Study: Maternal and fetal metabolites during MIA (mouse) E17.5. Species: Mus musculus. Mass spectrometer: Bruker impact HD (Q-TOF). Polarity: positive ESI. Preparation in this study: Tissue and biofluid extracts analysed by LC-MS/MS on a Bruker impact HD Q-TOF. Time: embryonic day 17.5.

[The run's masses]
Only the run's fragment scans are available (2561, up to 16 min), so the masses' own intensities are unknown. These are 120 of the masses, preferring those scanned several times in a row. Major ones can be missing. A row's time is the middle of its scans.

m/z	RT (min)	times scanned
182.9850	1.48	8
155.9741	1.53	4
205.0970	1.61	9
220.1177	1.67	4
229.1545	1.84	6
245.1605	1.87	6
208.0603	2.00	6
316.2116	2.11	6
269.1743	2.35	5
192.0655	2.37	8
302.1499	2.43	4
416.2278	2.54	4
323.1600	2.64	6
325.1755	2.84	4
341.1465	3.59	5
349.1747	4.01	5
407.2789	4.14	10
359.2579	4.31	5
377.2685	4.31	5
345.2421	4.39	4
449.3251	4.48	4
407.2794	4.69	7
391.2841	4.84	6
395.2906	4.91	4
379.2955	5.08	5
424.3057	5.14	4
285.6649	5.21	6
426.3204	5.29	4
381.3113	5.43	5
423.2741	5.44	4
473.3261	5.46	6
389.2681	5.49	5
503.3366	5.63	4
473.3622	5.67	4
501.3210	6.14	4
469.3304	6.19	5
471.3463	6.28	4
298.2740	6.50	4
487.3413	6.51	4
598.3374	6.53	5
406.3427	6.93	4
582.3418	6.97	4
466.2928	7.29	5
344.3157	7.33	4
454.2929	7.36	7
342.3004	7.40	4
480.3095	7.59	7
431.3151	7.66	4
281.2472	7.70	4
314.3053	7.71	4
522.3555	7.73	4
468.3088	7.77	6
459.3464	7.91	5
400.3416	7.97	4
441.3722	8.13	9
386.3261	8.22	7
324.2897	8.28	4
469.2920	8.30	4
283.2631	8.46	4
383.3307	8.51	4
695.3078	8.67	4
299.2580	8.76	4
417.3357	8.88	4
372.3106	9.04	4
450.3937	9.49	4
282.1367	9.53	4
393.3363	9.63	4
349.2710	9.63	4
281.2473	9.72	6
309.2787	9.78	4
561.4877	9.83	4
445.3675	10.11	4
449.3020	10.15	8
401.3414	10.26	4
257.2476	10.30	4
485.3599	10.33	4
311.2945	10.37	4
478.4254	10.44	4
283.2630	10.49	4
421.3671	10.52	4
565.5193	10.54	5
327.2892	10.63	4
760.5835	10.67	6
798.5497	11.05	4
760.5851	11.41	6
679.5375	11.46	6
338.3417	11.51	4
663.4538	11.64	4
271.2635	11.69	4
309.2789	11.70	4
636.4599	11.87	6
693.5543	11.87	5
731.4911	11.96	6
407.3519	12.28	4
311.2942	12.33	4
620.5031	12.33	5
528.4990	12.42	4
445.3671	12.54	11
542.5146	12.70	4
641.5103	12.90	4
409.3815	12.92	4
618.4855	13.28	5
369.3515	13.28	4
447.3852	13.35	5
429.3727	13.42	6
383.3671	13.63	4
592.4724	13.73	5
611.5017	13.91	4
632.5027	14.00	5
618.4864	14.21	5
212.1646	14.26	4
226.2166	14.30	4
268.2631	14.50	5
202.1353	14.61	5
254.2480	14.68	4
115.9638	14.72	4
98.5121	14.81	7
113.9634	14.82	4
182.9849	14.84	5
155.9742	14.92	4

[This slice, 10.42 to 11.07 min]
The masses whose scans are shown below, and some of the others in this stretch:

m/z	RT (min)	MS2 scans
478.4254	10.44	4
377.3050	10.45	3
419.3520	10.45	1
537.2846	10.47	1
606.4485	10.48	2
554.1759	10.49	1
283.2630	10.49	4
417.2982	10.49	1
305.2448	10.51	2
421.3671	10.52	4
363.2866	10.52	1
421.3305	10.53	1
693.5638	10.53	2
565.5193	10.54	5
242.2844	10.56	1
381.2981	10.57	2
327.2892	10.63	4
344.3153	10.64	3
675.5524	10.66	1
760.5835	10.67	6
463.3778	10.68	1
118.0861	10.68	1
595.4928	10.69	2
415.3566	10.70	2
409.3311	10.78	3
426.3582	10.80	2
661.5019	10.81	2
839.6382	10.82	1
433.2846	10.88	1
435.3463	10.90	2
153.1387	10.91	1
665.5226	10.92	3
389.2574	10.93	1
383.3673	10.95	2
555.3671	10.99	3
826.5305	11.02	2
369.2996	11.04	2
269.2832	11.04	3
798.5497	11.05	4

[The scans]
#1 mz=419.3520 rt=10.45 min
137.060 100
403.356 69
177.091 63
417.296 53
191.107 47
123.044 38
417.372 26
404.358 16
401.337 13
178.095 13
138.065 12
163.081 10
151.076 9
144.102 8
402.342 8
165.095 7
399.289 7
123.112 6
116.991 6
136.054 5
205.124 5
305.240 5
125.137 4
Ranked ion formulas (unconfirmed): C27H47O3+ 0.76. Under C27H47O3+: peaks explained: 191.107 C12H15O2+, 177.091 C11H13O2+, 137.060 C8H9O2+, 123.044 C7H7O2+.

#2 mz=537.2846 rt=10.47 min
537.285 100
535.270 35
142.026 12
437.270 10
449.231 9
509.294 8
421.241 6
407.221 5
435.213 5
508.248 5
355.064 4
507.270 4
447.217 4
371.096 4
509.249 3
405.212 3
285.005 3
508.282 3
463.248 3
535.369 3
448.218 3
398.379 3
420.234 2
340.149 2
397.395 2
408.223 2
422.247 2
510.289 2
Ion formula probably C33H37N4O3+. This scan alone may not settle the call.

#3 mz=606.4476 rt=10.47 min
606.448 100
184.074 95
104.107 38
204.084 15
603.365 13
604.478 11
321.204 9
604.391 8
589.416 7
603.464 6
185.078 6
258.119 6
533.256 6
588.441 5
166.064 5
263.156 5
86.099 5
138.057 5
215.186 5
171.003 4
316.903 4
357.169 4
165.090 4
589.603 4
Lipid: LPC 24:1 (C32H64NO7P, [M+H]+). Double-bond position and branching are not determined.
Assigned peaks:
- m/z 606.448 precursor
- m/z 184.074 C5H15NO4P+
- m/z 166.064 C12H8N+
- m/z 165.090 C10H13O2+
- m/z 104.107 C5H14NO+

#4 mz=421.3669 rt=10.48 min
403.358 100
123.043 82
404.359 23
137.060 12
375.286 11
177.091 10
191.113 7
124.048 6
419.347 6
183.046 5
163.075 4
Ion C27H49O3+, likely [M+H]+ of C27H48O3; structure open. Estimated probability 0.93.
Assigned peaks:
- m/z 403.358 C27H47O2+
- m/z 177.091 C11H13O2+
- m/z 163.075 C10H11O2+
- m/z 137.060 C8H9O2+
- m/z 123.043 C7H7O2+

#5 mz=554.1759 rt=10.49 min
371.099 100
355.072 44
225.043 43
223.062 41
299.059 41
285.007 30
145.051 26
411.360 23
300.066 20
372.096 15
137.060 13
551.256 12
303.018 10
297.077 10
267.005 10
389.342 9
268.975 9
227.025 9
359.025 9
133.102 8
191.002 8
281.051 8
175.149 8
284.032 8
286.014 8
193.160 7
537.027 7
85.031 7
Fragments with one fitting formula: 145.051 C7H5N4+.

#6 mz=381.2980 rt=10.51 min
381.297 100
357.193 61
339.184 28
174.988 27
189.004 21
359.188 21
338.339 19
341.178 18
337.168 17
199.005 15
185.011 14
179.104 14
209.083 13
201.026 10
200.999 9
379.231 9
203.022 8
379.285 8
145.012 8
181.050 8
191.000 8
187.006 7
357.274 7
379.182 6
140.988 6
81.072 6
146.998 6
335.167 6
Ion formula probably C21H42NaO4+. This ion alone may not settle the call. Some main peaks are unassigned, so the spectrum may be mixed.

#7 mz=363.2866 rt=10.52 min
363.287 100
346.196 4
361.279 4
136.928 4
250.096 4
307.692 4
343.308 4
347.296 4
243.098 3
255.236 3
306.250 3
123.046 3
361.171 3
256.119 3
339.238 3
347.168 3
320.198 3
Ion formula C21H40NaO3+; adduct and structure open. This ion alone may not settle the call.

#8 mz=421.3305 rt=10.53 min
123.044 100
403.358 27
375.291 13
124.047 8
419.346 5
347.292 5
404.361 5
Ion formula probably C26H45O4+. Estimated probability 0.82.
Assigned peaks:
- m/z 123.044 C7H7O2+

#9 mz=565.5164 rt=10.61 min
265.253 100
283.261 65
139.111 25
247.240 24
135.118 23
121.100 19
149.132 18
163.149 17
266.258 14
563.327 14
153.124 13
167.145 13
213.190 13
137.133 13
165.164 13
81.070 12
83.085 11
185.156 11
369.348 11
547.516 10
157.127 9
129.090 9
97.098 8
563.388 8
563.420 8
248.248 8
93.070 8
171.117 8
Ion formula C36H69O4+; adduct and structure open. This scan alone may not settle the call.

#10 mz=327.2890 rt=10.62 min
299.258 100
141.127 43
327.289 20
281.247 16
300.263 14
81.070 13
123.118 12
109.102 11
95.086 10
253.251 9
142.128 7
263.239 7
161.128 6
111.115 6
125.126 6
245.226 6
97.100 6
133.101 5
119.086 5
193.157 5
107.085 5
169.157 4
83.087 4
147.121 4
Ion C20H39O3+, likely [M+H]+ of C20H38O3; structure open. Estimated probability 0.97.
Assigned peaks:
- m/z 327.289 precursor
- m/z 299.258 C18H35O3+
- m/z 281.247 C18H33O2+
- m/z 245.226 C18H29+
- m/z 141.127 C9H17O+
- m/z 133.101 C10H13+
- m/z 123.118 C9H15+
- m/z 119.086 C9H11+
- m/z 107.085 C8H11+
- m/z 95.086 C7H11+
- m/z 81.070 C6H9+
Candidates for C20H38O3 [M+H]+, with the chance of each:
- ethyl 10-oxooctadecanoate, CCCCCCCCC(=O)CCCCCCCCC(=O)OCC, p=25%
- none of these, p=75%

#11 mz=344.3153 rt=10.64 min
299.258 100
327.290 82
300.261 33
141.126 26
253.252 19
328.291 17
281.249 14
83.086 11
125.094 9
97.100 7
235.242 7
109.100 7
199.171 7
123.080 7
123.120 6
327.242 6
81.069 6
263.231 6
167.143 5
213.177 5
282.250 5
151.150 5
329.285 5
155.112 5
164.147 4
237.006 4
Elutes with scan 10, and together they fit one molecule, C20H38O3, as [M+H]+ there and [M+NH4]+ here. The ion is then C20H42NO3+.
Assigned peaks:
- m/z 327.290 C20H39O3+
- m/z 299.258 C18H35O3+
- m/z 253.252 C17H33O+
- m/z 235.242 C17H31+
- m/z 167.143 C11H19O+
- m/z 123.080 C8H11O+
- m/z 109.100 C8H13+
- m/z 83.086 C6H11+
- m/z 81.069 C6H9+
Candidates for C20H38O3 [M+NH4]+, with the chance of each:
- ethyl 10-oxooctadecanoate, CCCCCCCCC(=O)CCCCCCCCC(=O)OCC, p=15%
- none of these, p=85%

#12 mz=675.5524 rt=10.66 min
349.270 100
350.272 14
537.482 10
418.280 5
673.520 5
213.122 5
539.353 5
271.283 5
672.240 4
Appears at about the same time as scan 10, and the two masses fit one molecule, C20H38O3, as [M+H]+ there and [2M+Na]+ here. That would make the ion C40H76NaO6+.
Assigned peaks:
- m/z 349.270 C20H38NaO3+

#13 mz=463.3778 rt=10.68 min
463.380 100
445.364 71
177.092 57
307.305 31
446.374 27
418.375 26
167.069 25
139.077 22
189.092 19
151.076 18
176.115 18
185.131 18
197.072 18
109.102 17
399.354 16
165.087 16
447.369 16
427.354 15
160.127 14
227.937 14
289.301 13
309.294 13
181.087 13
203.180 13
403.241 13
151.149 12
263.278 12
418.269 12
Ion formula probably C29H51O4+.

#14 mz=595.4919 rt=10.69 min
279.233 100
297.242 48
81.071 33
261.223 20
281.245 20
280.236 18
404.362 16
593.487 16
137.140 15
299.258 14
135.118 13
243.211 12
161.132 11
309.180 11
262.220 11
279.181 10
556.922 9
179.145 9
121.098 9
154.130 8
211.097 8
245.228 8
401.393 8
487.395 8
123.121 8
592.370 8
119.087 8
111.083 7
Ion formula C36H67O6+; adduct and structure open. Estimated probability 0.94.
Assigned peaks:
- m/z 299.258 C18H35O3+
- m/z 297.242 C18H33O3+
- m/z 279.233 C18H31O2+
- m/z 279.181 C13H27O6+
- m/z 243.211 C18H27+
- m/z 211.097 C11H15O4+
- m/z 161.132 C12H17+
- m/z 135.118 C10H15+
- m/z 81.071 C6H9+

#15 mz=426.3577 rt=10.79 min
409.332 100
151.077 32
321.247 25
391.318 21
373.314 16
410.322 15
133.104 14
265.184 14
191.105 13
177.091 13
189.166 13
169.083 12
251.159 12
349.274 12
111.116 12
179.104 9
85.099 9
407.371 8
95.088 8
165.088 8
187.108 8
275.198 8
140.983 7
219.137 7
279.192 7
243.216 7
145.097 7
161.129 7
Ion formula C25H48NO4+; adduct and structure open.

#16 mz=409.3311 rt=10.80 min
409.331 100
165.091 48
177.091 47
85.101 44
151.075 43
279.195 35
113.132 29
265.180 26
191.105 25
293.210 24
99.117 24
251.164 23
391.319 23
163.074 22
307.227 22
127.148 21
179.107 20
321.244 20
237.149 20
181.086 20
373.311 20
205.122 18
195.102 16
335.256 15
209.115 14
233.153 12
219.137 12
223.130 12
Ion formula probably C25H45O4+. This ion alone may not settle the call. Estimated probability 0.88.
Assigned peaks:
- m/z 409.331 precursor
- m/z 391.319 C25H43O3+
- m/z 373.311 C25H41O2+
- m/z 307.227 C19H31O3+
- m/z 293.210 C18H29O3+
- m/z 279.195 C17H27O3+
- m/z 265.180 C16H25O3+
- m/z 251.164 C15H23O3+
- m/z 237.149 C14H21O3+
- m/z 219.137 C14H19O2+
- m/z 205.122 C13H17O2+
- m/z 195.102 C11H15O3+
- m/z 181.086 C10H13O3+
- m/z 179.107 C11H15O2+
- m/z 177.091 C11H13O2+
- m/z 165.091 C10H13O2+
- m/z 151.075 C9H11O2+
- m/z 127.148 C9H19+
- m/z 113.132 C8H17+
- m/z 99.117 C7H15+
- m/z 85.101 C6H13+

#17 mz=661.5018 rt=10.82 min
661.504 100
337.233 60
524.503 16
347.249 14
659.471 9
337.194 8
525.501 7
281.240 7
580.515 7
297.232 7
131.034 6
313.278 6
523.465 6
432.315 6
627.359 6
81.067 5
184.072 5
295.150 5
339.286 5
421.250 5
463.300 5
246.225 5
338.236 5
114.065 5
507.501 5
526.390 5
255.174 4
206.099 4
Ion formula probably C38H70NaO7+. This ion alone may not settle the call.

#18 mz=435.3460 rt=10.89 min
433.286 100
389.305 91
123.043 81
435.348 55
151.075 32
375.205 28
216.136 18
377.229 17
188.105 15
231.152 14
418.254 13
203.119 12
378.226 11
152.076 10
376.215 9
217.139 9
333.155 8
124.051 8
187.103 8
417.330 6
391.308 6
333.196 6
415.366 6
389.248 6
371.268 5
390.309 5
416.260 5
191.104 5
Ion formula probably C27H47O4+. Estimated probability 0.58.
Assigned peaks:
- m/z 435.348 precursor
- m/z 389.305 C25H41O3+
- m/z 151.075 C9H11O2+
- m/z 123.043 C7H7O2+

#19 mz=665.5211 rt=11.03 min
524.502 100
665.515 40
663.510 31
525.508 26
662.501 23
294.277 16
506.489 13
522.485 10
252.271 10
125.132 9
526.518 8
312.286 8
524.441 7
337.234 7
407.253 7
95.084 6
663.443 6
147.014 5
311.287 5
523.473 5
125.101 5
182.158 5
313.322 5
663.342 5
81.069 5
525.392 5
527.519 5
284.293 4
Ion formula probably C35H74N2O7P+. This spectrum alone may not be enough to confirm it.

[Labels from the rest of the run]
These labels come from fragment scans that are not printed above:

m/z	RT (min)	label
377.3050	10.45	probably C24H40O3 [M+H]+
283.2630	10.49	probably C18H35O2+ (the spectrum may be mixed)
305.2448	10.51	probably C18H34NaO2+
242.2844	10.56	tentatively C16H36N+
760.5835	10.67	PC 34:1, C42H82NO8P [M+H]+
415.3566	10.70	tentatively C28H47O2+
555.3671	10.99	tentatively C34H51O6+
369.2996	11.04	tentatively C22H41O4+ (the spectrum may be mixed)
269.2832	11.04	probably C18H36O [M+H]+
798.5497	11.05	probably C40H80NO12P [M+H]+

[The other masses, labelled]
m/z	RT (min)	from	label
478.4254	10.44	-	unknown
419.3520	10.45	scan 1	unknown
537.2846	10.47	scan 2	tentatively C33H37N4O3+
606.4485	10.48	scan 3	LPC 24:1, C32H64NO7P [M+H]+
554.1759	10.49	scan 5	unknown
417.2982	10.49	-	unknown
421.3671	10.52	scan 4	probably C27H48O3 [M+H]+
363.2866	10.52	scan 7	probably C21H40NaO3+
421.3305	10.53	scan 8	tentatively C26H45O4+
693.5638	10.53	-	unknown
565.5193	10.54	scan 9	probably C36H69O4+
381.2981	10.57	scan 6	tentatively C21H42NaO4+ (the spectrum may be mixed)
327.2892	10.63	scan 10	probably C20H38O3 [M+H]+
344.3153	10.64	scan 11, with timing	probably [M+NH4]+ of the molecule that gives 327.2892 (C20H38O3)
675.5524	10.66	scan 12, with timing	probably [2M+Na]+ of the molecule that gives 327.2892 (C20H38O3)
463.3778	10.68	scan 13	tentatively C29H51O4+
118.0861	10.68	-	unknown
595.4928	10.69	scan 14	C36H67O6+
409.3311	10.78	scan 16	tentatively C25H45O4+
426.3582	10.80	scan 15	probably C25H48NO4+
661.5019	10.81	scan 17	tentatively C38H70NaO7+
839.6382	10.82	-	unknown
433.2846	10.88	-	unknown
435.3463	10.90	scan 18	tentatively C27H47O4+
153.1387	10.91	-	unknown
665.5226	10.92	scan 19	tentatively C35H74N2O7P+
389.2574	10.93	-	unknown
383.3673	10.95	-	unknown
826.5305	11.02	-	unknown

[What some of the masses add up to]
- At 10.63 min, 3 masses probably come from one molecule, C20H38O3: 327.2892 [M+H]+, 344.3153 [M+NH4]+ and 675.5524 [2M+Na]+.